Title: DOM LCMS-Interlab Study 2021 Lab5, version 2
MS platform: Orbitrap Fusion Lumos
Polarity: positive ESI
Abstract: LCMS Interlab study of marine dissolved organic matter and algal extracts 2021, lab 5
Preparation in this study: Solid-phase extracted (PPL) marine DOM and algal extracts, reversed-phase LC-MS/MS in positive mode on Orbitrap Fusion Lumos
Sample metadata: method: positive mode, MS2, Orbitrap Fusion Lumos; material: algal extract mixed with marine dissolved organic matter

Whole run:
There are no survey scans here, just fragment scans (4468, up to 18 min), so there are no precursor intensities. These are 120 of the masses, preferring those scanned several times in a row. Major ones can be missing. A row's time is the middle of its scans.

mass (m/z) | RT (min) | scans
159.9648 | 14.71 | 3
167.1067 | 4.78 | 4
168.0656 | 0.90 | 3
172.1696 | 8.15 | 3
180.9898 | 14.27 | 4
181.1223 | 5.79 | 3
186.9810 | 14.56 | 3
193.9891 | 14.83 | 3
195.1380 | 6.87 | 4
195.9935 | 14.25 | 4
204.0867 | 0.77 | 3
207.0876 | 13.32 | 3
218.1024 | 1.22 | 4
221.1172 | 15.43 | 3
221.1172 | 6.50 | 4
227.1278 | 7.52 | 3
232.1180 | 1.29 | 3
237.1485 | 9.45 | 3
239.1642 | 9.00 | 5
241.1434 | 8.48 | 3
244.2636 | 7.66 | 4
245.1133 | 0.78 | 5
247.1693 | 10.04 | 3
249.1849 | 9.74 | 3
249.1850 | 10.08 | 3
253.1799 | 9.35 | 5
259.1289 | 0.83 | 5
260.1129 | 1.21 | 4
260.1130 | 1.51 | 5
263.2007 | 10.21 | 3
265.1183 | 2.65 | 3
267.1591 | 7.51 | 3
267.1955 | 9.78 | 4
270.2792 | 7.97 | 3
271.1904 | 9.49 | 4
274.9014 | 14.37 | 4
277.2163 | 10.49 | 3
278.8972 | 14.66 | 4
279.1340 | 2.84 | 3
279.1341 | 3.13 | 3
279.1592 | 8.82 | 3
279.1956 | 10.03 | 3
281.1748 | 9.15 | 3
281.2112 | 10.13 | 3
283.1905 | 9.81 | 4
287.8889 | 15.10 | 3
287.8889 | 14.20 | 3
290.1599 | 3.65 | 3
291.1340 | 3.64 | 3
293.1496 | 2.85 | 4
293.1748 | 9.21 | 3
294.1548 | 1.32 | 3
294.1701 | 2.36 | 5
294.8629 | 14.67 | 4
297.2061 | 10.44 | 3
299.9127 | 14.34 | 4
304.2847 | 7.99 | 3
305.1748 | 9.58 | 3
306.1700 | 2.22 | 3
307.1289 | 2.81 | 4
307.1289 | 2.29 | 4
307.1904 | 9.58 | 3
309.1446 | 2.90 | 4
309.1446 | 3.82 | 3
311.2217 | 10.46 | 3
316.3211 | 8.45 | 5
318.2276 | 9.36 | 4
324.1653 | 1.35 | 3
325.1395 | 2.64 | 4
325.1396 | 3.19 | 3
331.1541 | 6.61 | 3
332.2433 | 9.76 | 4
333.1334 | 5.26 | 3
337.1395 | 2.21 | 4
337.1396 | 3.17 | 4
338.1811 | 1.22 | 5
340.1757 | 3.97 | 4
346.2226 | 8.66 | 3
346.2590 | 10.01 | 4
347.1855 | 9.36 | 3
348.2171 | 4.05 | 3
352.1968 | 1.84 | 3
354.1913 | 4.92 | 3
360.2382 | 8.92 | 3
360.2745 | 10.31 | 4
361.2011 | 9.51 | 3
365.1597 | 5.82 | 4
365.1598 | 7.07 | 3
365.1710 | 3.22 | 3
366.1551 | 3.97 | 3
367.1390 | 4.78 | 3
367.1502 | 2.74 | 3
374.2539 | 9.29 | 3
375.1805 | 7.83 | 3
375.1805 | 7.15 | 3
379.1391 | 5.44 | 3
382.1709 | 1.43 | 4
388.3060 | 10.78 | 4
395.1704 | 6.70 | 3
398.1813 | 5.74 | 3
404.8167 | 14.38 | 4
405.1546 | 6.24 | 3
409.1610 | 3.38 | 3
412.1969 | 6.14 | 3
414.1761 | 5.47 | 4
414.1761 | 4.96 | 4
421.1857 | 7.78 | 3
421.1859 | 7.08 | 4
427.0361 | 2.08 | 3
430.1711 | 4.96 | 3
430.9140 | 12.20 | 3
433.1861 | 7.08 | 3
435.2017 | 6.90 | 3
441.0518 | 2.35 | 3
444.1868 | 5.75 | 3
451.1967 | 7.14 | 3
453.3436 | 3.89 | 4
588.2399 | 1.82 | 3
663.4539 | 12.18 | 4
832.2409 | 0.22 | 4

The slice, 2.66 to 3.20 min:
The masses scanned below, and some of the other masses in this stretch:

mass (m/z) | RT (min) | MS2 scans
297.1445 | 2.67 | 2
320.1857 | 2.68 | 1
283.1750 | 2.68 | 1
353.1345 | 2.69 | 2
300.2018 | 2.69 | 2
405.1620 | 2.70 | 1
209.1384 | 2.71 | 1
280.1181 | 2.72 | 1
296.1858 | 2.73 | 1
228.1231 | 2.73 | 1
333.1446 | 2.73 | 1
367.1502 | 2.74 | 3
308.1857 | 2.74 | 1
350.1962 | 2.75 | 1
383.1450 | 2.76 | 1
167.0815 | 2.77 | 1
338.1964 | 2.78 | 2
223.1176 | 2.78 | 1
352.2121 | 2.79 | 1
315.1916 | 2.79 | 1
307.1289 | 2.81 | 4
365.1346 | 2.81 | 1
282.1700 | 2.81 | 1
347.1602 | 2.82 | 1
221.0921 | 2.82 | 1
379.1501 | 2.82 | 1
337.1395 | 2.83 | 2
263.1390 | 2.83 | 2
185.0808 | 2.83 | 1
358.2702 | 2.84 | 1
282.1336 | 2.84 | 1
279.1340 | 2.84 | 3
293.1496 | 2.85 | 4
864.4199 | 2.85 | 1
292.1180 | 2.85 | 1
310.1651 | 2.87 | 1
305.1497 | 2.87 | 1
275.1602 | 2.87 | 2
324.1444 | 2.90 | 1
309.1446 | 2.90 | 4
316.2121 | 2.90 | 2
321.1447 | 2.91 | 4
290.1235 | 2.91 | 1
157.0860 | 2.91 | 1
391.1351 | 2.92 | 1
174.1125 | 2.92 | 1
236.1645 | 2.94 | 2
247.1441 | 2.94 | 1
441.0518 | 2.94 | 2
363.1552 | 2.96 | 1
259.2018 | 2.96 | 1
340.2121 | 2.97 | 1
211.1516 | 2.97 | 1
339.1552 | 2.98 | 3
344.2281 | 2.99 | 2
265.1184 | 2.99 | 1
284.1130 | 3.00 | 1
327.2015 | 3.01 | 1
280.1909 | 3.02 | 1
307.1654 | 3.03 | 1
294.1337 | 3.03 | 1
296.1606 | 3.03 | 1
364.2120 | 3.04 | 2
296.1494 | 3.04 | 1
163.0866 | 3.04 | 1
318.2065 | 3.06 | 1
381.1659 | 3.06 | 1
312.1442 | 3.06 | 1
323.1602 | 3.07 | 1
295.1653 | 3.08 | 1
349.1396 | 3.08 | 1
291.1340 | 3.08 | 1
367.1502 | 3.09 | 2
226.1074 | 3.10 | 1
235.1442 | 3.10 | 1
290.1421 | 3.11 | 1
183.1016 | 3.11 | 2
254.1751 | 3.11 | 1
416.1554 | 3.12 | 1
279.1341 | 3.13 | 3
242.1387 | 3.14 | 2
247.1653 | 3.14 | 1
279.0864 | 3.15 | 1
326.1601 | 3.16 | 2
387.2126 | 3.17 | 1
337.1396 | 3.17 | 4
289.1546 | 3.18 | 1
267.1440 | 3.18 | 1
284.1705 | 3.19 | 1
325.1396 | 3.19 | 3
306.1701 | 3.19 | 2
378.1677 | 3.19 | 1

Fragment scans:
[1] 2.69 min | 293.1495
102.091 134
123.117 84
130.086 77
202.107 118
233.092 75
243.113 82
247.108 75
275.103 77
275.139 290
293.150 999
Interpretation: Ion formula C15H21N2O4+; adduct and structure open. Estimated probability 0.97.
Fragment ions:
  102.091 C5H12NO+
  123.117 C9H15+
  130.086 C6H12NO2+
  202.107 C9H16NO4+
  233.092 C12H13N2O3+
  243.113 C14H15N2O2+
  247.108 C13H15N2O3+
  275.139 C15H19N2O3+
  293.150 C15H21N2O4+ precursor

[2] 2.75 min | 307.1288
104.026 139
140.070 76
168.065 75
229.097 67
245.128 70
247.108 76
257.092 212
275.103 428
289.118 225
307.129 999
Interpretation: Ion formula C15H19N2O5+; adduct and structure open. Estimated probability 1.00.
Fragment ions:
  104.026 C7H4O+•
  140.070 C7H10NO2+
  168.065 C8H10NO3+
  229.097 C13H13N2O2+
  245.128 C14H17N2O2+
  247.108 C13H15N2O3+
  257.092 C14H13N2O3+
  275.103 C14H15N2O4+
  289.118 C15H17N2O4+
  307.129 C15H19N2O5+ precursor

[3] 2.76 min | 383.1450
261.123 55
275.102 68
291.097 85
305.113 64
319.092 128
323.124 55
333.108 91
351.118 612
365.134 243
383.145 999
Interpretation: C17H23N2O8+; most likely C17H22N2O8 as [M+H]+. No structure assigned. Estimated probability 0.93.
Fragment ions:
  261.123 C14H17N2O3+
  275.102 C14H15N2O4+
  291.097 C14H15N2O5+
  305.113 C15H17N2O5+
  319.092 C15H15N2O6+
  323.124 C15H19N2O6+
  333.108 C16H17N2O6+
  351.118 C16H19N2O7+
  365.134 C17H21N2O7+
  383.145 C17H23N2O8+ precursor

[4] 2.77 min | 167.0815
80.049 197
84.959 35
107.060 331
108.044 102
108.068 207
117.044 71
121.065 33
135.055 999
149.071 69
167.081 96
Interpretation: Ion formula C8H11N2O2+; adduct and structure open. Estimated probability 1.00.
Fragment ions:
  80.049 C5H6N+
  107.060 C6H7N2+
  108.044 C6H6NO+
  108.068 C6H8N2+•
  117.044 C7H5N2+
  135.055 C7H7N2O+
  149.071 C8H9N2O+
  167.081 C8H11N2O2+ precursor

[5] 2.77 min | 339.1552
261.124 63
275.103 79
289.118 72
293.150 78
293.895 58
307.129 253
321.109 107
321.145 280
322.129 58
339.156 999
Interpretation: Ion formula C16H23N2O6+; adduct and structure open. Estimated probability 0.99.
Fragment ions:
  261.124 C14H17N2O3+
  289.118 C15H17N2O4+
  307.129 C15H19N2O5+
  321.145 C16H21N2O5+
  339.156 C16H23N2O6+ precursor

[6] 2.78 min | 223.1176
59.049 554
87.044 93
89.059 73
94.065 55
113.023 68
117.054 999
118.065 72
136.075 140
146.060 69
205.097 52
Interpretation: C9H19O6+; most likely C9H18O6 as [M+H]+. No structure assigned. Estimated probability 0.99.
Fragment ions:
  59.049 C3H7O+
  87.044 C4H7O2+
  89.059 C4H9O2+
  113.023 C5H5O3+
  117.054 C5H9O3+

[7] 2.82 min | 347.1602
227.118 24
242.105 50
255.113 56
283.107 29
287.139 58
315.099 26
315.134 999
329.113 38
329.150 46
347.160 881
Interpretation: Ion formula C18H23N2O5+; adduct and structure open. Estimated probability 1.00.
Fragment ions:
  255.113 C15H15N2O2+
  287.139 C16H19N2O3+
  315.134 C17H19N2O4+
  329.150 C18H21N2O4+
  347.160 C18H23N2O5+ precursor

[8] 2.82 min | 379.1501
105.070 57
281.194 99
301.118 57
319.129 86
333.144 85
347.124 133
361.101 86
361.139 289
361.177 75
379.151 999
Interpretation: Ion formula C18H23N2O7+; adduct and structure open. Estimated probability 0.99.
Fragment ions:
  105.070 C8H9+
  301.118 C16H17N2O4+
  319.129 C16H19N2O5+
  333.144 C17H21N2O5+
  347.124 C17H19N2O6+
  361.139 C18H21N2O6+
  379.151 C18H23N2O7+ precursor

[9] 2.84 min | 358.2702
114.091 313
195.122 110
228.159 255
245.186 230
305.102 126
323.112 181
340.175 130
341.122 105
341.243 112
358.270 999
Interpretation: C18H36N3O4+; most likely C18H35N3O4 as [M+H]+. No structure assigned. Estimated probability 0.94.
Fragment ions:
  114.091 C6H12NO+
  228.159 C12H22NO3+
  245.186 C12H25N2O3+
  341.243 C18H33N2O4+
  358.270 C18H36N3O4+ precursor
Possible structures for C18H35N3O4 [M+H]+ (probability):
  6-[6-(6-aminohexanoylamino)hexanoylamino]hexanoic acid, NCCCCCC(=O)NCCCCCC(=O)NCCCCCC(=O)O, p=53%
  not listed, p=47%

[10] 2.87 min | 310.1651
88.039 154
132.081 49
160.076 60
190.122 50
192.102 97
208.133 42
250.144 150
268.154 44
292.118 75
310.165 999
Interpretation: Ion formula C16H24NO5+; adduct and structure open. Estimated probability 1.00.
Fragment ions:
  88.039 C3H6NO2+
  132.081 C9H10N+
  160.076 C10H10NO+
  190.122 C12H16NO+
  192.102 C11H14NO2+
  208.133 C12H18NO2+
  250.144 C14H20NO3+
  268.154 C14H22NO4+
  310.165 C16H24NO5+ precursor

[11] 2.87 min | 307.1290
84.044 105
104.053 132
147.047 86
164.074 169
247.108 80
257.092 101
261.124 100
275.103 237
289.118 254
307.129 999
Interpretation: Ion formula C15H19N2O5+; adduct and structure open. Estimated probability 0.90.
Fragment ions:
  84.044 C4H6NO+
  247.108 C13H15N2O3+
  257.092 C14H13N2O3+
  261.124 C14H17N2O3+
  275.103 C14H15N2O4+
  289.118 C15H17N2O4+
  307.129 C15H19N2O5+ precursor

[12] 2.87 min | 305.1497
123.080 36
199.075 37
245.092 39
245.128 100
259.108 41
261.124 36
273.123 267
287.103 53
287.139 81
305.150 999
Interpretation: Ion formula C16H21N2O4+; adduct and structure open. Estimated probability 0.99.
Fragment ions:
  123.080 C8H11O+
  199.075 C13H11O2+
  245.092 C13H13N2O3+
  245.128 C14H17N2O2+
  259.108 C14H15N2O3+
  261.124 C14H17N2O3+
  273.123 C15H17N2O3+
  287.139 C16H19N2O3+
  305.150 C16H21N2O4+ precursor

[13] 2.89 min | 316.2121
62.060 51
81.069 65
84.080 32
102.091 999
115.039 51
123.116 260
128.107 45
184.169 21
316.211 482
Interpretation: C16H30NO5+; most likely C16H29NO5 as [M+H]+. No structure assigned. Estimated probability 0.91. Likely class: Fatty Acyls.
Fragment ions:
  62.060 C2H8NO+
  81.069 C6H9+
  102.091 C5H12NO+
  115.039 C5H7O3+
  123.116 C9H15+
  128.107 C7H14NO+
  316.211 C16H30NO5+ precursor
Possible structures for C16H29NO5 [M+H]+ (probability):
  COC(=O)CCC(=O)OCCN1C(C)(C)CC(O)CC1(C)C, p=11%
  CC1(C)CC(OC(=O)CCCC(=O)O)CC(C)(C)N1CCO (in silico), p=3%
  COC(=O)CCC(=O)OC1CC(C)(C)N(CCO)C(C)(C)C1 (in silico), p=3%
  not listed, p=83%

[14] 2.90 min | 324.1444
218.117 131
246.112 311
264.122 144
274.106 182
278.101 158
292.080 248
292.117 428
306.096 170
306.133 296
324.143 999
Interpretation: C16H22NO6+; most likely C16H21NO6 as [M+H]+. No structure assigned. Estimated probability 0.80.
Fragment ions:
  218.117 C13H16NO2+
  246.112 C14H16NO3+
  264.122 C14H18NO4+
  274.106 C15H16NO4+
  278.101 C14H16NO5+
  292.117 C15H18NO5+
  306.133 C16H20NO5+
  324.143 C16H22NO6+ precursor

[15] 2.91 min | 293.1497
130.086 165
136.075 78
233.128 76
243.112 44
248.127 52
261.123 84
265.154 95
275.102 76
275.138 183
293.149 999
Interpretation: Ion formula C15H21N2O4+; adduct and structure open. Estimated probability 0.99.
Fragment ions:
  130.086 C6H12NO2+
  136.075 C8H10NO+
  233.128 C13H17N2O2+
  243.112 C14H15N2O2+
  248.127 C14H18NO3+
  261.123 C14H17N2O3+
  265.154 C14H21N2O3+
  275.138 C15H19N2O3+
  293.149 C15H21N2O4+ precursor

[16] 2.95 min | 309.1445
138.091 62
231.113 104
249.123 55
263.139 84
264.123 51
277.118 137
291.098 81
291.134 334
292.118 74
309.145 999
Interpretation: Ion formula probably C15H21N2O5+. Estimated probability 0.76.
Fragment ions:
  138.091 C8H12NO+
  231.113 C13H15N2O2+
  249.123 C13H17N2O3+
  263.139 C14H19N2O3+
  264.123 C14H18NO4+
  277.118 C14H17N2O4+
  291.134 C15H19N2O4+
  292.118 C15H18NO5+
  309.145 C15H21N2O5+ precursor

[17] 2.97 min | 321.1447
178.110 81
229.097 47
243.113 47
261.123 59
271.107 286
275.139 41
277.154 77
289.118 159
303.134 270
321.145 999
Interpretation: Ion formula C16H21N2O5+; adduct and structure open. Estimated probability 1.00.
Fragment ions:
  178.110 C10H14N2O+•
  229.097 C13H13N2O2+
  243.113 C14H15N2O2+
  261.123 C14H17N2O3+
  271.107 C15H15N2O3+
  275.139 C15H19N2O3+
  277.154 C15H21N2O3+
  289.118 C15H17N2O4+
  303.134 C16H19N2O4+
  321.145 C16H21N2O5+ precursor

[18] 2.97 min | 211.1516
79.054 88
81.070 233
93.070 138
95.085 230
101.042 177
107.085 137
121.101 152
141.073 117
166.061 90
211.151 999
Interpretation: Ion formula C13H23S+; adduct and structure open. Estimated probability 0.99.
Fragment ions:
  79.054 C6H7+
  81.070 C6H9+
  93.070 C7H9+
  95.085 C7H11+
  101.042 C5H9S+
  107.085 C8H11+
  121.101 C9H13+
  141.073 C8H13S+
  211.151 C13H23S+ precursor

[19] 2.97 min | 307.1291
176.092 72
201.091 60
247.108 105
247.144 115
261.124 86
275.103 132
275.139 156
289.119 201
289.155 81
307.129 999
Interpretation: Ion formula C15H19N2O5+; adduct and structure open. Estimated probability 0.98.
Fragment ions:
  176.092 C7H14NO4+
  201.091 C13H13O2+
  247.108 C13H15N2O3+
  275.103 C14H15N2O4+
  289.119 C15H17N2O4+
  307.129 C15H19N2O5+ precursor

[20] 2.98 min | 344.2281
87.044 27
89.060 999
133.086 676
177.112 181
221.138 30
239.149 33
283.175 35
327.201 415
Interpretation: Best structure, with high confidence: heptaethylene glycol, OCCOCCOCCOCCOCCOCCOCCO (C14H30O8, [M+NH4]+). Estimated probability 0.96. Likely class: Organooxygen compounds.
Fragment ions:
  89.060 C4H9O2+
  133.086 C6H13O3+
  177.112 C8H17O4+
  327.201 C14H31O8+
Possible structures for C14H30O8 [M+NH4]+ (probability):
  heptaethylene glycol, OCCOCCOCCOCCOCCOCCOCCO, p=96%
  not listed, p=4%

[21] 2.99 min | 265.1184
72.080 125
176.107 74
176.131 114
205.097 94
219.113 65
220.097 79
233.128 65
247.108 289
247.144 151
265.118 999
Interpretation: Ion formula C13H17N2O4+; adduct and structure open. Estimated probability 0.95.
Fragment ions:
  72.080 C4H10N+
  176.107 C11H14NO+
  176.131 C11H16N2+•
  205.097 C11H13N2O2+
  219.113 C12H15N2O2+
  220.097 C12H14NO3+
  247.108 C13H15N2O3+
  265.118 C13H17N2O4+ precursor

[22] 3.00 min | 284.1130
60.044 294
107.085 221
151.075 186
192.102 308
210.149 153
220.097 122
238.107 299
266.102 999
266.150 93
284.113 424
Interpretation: C13H18NO6+; most likely C13H17NO6 as [M+H]+. No structure assigned. Estimated probability 0.88.
Fragment ions:
  60.044 C2H6NO+
  107.085 C8H11+
  151.075 C9H11O2+
  192.102 C11H14NO2+
  220.097 C12H14NO3+
  238.107 C12H16NO4+
  266.102 C13H16NO5+
  284.113 C13H18NO6+ precursor

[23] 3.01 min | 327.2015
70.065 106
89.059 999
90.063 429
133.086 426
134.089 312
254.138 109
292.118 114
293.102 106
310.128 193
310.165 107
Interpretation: Comes out with scan 20, and together they fit one molecule, C14H30O8, as [M+NH4]+ there and [M+H]+ here. From this scan alone: Low-mass fragments fit 133.086 C6H13O3+, 89.059 C4H9O2+, 70.065 C4H8N+. No confident formula. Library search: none.

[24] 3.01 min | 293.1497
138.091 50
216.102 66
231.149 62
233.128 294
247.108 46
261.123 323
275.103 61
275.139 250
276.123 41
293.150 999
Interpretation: Ion formula C15H21N2O4+; adduct and structure open. Estimated probability 0.99.
Fragment ions:
  138.091 C8H12NO+
  216.102 C13H14NO2+
  231.149 C14H19N2O+
  233.128 C13H17N2O2+
  247.108 C13H15N2O3+
  261.123 C14H17N2O3+
  275.139 C15H19N2O3+
  276.123 C15H18NO4+
  293.150 C15H21N2O4+ precursor

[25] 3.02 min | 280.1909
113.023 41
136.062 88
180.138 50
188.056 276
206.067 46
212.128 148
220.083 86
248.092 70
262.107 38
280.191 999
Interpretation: Ion formula probably C16H26NO3+. This scan alone may not settle the call.

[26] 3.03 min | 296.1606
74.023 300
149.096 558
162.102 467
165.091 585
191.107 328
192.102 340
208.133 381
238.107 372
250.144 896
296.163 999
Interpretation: Ion formula probably C14H22N3O4+. Estimated probability 0.52.
Fragment ions:
  74.023 C2H4NO2+
  149.096 C10H13O+
  162.102 C9H12N3+
  165.091 C10H13O2+
  191.107 C12H15O2+
  192.102 C11H14NO2+
  208.133 C12H18NO2+
  238.107 C12H16NO4+
  296.163 C14H22N3O4+ precursor

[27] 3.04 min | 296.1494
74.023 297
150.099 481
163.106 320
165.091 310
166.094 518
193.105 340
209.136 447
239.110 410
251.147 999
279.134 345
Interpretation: Ion formula C15H22NO5+; adduct and structure open. This scan alone may not settle the call. Some main peaks are unassigned, so the spectrum may be mixed.

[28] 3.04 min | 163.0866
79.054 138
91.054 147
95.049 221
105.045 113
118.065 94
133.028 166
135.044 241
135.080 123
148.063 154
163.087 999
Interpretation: C9H11N2O+; most likely C9H10N2O as [M+H]+. No structure assigned. Estimated probability 0.90.
Fragment ions:
  79.054 C6H7+
  91.054 C7H7+
  95.049 C6H7O+
  105.045 C6H5N2+
  118.065 C8H8N+
  148.063 C8H8N2O+•
  163.087 C9H11N2O+ precursor

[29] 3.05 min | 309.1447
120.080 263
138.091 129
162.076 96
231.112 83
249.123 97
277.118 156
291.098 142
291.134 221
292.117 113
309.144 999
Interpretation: Ion formula C15H21N2O5+; adduct and structure open. Estimated probability 1.00.
Fragment ions:
  120.080 C8H10N+
  138.091 C8H12NO+
  162.076 C6H12NO4+
  231.112 C13H15N2O2+
  249.123 C13H17N2O3+
  277.118 C14H17N2O4+
  291.134 C15H19N2O4+
  292.117 C15H18NO5+
  309.144 C15H21N2O5+ precursor

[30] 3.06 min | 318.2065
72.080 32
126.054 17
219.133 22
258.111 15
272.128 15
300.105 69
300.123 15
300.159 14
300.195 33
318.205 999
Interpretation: Ion formula probably C19H28NO3+. This scan alone may not settle the call. Estimated probability 0.84.
Fragment ions:
  72.080 C4H10N+
  126.054 C6H8NO2+
  300.195 C19H26NO2+
  318.205 C19H28NO3+ precursor

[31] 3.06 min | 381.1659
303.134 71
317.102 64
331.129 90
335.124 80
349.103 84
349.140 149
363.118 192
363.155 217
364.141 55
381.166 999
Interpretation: C18H25N2O7+; most likely C18H24N2O7 as [M+H]+. No structure assigned. Estimated probability 0.84.
Fragment ions:
  303.134 C16H19N2O4+
  317.102 C17H17O6+
  331.129 C17H19N2O5+
  335.124 C16H19N2O6+
  349.140 C17H21N2O6+
  363.155 C18H23N2O6+
  381.166 C18H25N2O7+ precursor

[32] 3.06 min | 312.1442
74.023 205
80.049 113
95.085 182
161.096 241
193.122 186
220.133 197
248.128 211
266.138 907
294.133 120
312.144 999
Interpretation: [M+H]+, C15H21NO6, CC(=CC=CC(C)C(=O)O)C1CNC(C(=O)O)C1CC(=O)O, 3-Pyrrolidineacetic acid, 2-carboxy-4-[(1Z,3E,5R)-5-carboxy-1-methyl-1,3-hexadien-1-yl]-, (2S,3S,4S)- [level 2].
Fragment ions:
  80.049 C5H6N+
  95.085 C7H11+
  161.096 C11H13O+
  193.122 C12H17O2+
  220.133 C13H18NO2+
  248.128 C14H18NO3+
  266.138 C14H20NO4+
  294.133 C15H20NO5+
  312.144 C15H22NO6+ precursor

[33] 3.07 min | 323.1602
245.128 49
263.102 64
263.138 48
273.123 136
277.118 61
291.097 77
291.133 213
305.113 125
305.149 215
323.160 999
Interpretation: Ion formula probably C16H23N2O5+. Estimated probability 0.81.
Fragment ions:
  245.128 C14H17N2O2+
  263.102 C13H15N2O4+
  263.138 C14H19N2O3+
  273.123 C15H17N2O3+
  277.118 C14H17N2O4+
  291.133 C15H19N2O4+
  305.149 C16H21N2O4+
  323.160 C16H23N2O5+ precursor

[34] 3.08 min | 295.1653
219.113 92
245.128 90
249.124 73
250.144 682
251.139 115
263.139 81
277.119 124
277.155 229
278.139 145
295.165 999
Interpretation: Ion formula C15H23N2O4+; adduct and structure open. Estimated probability 0.99.
Fragment ions:
  219.113 C12H15N2O2+
  245.128 C14H17N2O2+
  249.124 C13H17N2O3+
  250.144 C14H20NO3+
  251.139 C13H19N2O3+
  263.139 C14H19N2O3+
  277.155 C15H21N2O3+
  278.139 C15H20NO4+
  295.165 C15H23N2O4+ precursor

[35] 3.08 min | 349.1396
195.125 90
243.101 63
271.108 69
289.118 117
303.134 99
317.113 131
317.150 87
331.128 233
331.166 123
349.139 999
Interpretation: C17H21N2O6+; most likely C17H20N2O6 as [M+H]+. No structure assigned. Estimated probability 0.83.
Fragment ions:
  195.125 C11H17NO2+•
  243.101 C15H15O3+
  271.108 C15H15N2O3+
  289.118 C15H17N2O4+
  303.134 C16H19N2O4+
  317.113 C16H17N2O5+
  331.128 C17H19N2O5+
  349.139 C17H21N2O6+ precursor

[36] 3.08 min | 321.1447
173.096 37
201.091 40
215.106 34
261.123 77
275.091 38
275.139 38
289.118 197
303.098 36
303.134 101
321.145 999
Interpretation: Ion formula C16H21N2O5+; adduct and structure open. Estimated probability 0.93.
Fragment ions:
  173.096 C12H13O+
  201.091 C13H13O2+
  215.106 C14H15O2+
  261.123 C14H17N2O3+
  275.091 C15H15O5+
  275.139 C15H19N2O3+
  289.118 C15H17N2O4+
  303.134 C16H19N2O4+
  321.145 C16H21N2O5+ precursor

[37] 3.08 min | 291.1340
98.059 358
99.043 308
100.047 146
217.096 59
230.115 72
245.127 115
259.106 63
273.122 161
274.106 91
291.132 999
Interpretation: Ion formula C15H19N2O4+; adduct and structure open. Estimated probability 0.99.
Fragment ions:
  98.059 C5H8NO+
  99.043 C5H7O2+
  217.096 C12H13N2O2+
  245.127 C14H17N2O2+
  259.106 C14H15N2O3+
  273.122 C15H17N2O3+
  291.132 C15H19N2O4+ precursor

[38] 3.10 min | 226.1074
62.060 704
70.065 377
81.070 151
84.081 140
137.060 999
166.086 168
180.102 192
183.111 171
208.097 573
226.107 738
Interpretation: C11H16NO4+; most likely C11H15NO4 as [M+H]+. No structure assigned. Estimated probability 0.97.
Fragment ions:
  62.060 C2H8NO+
  70.065 C4H8N+
  81.070 C6H9+
  84.081 C5H10N+
  137.060 C8H9O2+
  166.086 C9H12NO2+
  180.102 C10H14NO2+
  208.097 C11H14NO3+
  226.107 C11H16NO4+ precursor

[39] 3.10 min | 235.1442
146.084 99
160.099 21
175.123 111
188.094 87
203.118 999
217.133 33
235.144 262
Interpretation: C13H19N2O2+; most likely C13H18N2O2 as [M+H]+. No structure assigned. Estimated probability 0.73.
Fragment ions:
  175.123 C11H15N2+
  203.118 C12H15N2O+
  235.144 C13H19N2O2+ precursor

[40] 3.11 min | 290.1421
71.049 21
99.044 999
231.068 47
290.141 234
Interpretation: Ion formula C13H24NO4S+; adduct and structure open. Estimated probability 0.95.
Fragment ions:
  99.044 C5H7O2+
  231.068 C10H15O4S+
  290.141 C13H24NO4S+ precursor

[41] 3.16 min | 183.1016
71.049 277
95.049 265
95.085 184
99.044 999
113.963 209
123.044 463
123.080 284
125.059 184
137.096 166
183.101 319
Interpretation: Ion formula C10H15O3+; adduct and structure open. Estimated probability 1.00.
Fragment ions:
  71.049 C4H7O+
  95.049 C6H7O+
  95.085 C7H11+
  99.044 C5H7O2+
  123.044 C7H7O2+
  123.080 C8H11O+
  125.059 C7H9O2+
  137.096 C9H13O+
  183.101 C10H15O3+ precursor

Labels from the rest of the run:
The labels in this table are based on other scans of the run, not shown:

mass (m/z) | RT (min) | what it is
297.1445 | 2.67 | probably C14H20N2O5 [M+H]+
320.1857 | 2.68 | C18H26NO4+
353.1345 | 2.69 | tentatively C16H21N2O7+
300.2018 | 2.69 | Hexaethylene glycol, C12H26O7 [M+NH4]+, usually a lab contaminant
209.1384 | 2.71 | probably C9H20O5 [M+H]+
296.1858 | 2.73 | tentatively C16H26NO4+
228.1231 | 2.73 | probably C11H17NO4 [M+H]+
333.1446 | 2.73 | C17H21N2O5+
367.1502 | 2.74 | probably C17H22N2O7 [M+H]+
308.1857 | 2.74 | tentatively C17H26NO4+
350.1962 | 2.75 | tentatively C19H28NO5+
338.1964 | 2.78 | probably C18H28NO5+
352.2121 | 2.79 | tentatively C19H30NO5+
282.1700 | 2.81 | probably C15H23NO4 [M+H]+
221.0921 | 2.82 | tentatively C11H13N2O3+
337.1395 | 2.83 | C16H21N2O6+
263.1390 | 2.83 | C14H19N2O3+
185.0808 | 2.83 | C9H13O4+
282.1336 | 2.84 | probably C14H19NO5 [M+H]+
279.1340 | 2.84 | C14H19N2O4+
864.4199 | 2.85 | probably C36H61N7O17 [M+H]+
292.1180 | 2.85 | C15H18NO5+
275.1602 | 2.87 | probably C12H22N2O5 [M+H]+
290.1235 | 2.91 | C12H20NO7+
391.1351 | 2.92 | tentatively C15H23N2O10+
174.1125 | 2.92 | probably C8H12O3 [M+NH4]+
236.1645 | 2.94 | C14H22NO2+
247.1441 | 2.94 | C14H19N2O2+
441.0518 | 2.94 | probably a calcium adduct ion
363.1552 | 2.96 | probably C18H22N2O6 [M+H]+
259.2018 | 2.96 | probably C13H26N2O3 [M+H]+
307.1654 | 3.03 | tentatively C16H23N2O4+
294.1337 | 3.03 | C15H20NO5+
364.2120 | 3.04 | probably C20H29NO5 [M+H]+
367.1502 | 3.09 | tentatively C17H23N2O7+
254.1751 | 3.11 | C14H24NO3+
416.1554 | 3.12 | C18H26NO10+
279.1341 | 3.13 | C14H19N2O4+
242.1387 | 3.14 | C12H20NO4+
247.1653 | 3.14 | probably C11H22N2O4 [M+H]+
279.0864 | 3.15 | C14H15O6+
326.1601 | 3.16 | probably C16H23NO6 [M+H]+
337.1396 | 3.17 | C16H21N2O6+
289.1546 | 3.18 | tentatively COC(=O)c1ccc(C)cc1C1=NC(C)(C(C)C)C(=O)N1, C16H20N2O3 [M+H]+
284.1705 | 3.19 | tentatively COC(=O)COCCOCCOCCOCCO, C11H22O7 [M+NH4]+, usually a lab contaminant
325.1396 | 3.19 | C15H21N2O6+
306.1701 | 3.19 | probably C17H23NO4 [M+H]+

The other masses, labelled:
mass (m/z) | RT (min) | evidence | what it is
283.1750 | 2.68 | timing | probably [M+H]+ of the molecule that gives 300.2018 (Hexaethylene glycol), usually a lab contaminant
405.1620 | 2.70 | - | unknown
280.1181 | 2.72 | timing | probably [M+H-NH3]+ of the molecule that gives 297.1445 (C14H20N2O5)
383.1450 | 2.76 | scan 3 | probably C17H22N2O8 [M+H]+
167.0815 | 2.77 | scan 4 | C8H11N2O2+
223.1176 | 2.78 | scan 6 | probably C9H18O6 [M+H]+
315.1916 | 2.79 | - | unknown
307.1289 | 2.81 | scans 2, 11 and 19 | C15H19N2O5+
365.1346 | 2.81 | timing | probably [M+H-H2O]+ of the molecule that gives 383.1450 (C17H22N2O8)
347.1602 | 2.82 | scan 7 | C18H23N2O5+
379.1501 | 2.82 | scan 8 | C18H23N2O7+
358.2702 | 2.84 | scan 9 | probably C18H35N3O4 [M+H]+
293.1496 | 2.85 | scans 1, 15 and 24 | C15H21N2O4+
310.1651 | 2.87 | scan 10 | C16H24NO5+
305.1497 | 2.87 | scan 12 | C16H21N2O4+
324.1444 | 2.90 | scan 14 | probably C16H21NO6 [M+H]+
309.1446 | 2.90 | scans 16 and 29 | tentatively C15H21N2O5+
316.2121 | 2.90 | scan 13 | probably C16H29NO5 [M+H]+
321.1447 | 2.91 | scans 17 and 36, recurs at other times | C16H21N2O5+ (perhaps background, or a peak's tail)
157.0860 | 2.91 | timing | probably [M+H]+ of the molecule that gives 174.1125 (C8H12O3)
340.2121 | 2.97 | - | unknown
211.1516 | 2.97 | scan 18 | C13H23S+
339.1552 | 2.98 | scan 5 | C16H23N2O6+
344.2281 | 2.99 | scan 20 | heptaethylene glycol, C14H30O8 [M+NH4]+, usually a lab contaminant
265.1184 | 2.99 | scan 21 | C13H17N2O4+
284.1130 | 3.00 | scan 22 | probably C13H17NO6 [M+H]+
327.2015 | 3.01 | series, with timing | probably [M+H]+ of the molecule that gives 344.2281 (heptaethylene glycol), usually a lab contaminant
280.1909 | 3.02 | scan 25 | tentatively C16H26NO3+
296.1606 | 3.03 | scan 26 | tentatively C14H22N3O4+
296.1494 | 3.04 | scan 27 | probably C15H22NO5+ (the spectrum may be mixed)
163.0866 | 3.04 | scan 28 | probably C9H10N2O [M+H]+
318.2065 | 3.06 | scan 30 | tentatively C19H28NO3+
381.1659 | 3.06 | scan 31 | probably C18H24N2O7 [M+H]+
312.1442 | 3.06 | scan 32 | putatively 3-Pyrrolidineacetic acid, 2-carboxy-4-[(1Z,3E,5R)-5-carboxy-1-methyl-1,3-hexadien-1-yl]-, (2S,3S,4S)-, C15H21NO6 [M+H]+
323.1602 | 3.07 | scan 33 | tentatively C16H23N2O5+
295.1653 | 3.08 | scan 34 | C15H23N2O4+
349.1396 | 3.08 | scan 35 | probably C17H20N2O6 [M+H]+
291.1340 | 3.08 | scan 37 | C15H19N2O4+
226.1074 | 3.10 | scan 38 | probably C11H15NO4 [M+H]+
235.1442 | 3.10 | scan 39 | probably C13H18N2O2 [M+H]+
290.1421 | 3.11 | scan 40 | C13H24NO4S+
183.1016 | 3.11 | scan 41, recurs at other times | C10H15O3+ (perhaps background, or a peak's tail)
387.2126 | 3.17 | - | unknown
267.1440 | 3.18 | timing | probably [M+H]+ of the molecule that gives 284.1705 (tentatively COC(=O)COCCOCCOCCOCCO), usually a lab contaminant
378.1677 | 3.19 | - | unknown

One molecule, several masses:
- At 2.67 min, 2 masses probably come from one molecule, C14H20N2O5: 297.1445 [M+H]+ and 280.1181 [M+H-NH3]+.
- At 2.69 min, 2 masses probably come from one molecule, Hexaethylene glycol (C12H26O7), usually a lab contaminant: 300.2018 [M+NH4]+ and 283.1750 [M+H]+.
- At 2.76 min, 2 masses probably come from one molecule, C17H22N2O8: 383.1450 [M+H]+ and 365.1346 [M+H-H2O]+.
- At 2.92 min, 2 masses probably come from one molecule, C8H12O3: 174.1125 [M+NH4]+ and 157.0860 [M+H]+.
- At 2.99 min, 2 masses probably come from one molecule, heptaethylene glycol (C14H30O8), usually a lab contaminant: 344.2281 [M+NH4]+ and 327.2015 [M+H]+.
- At 3.19 min, 2 masses probably come from one molecule, tentatively COC(=O)COCCOCCOCCOCCO (C11H22O7), usually a lab contaminant: 284.1705 [M+NH4]+ and 267.1440 [M+H]+.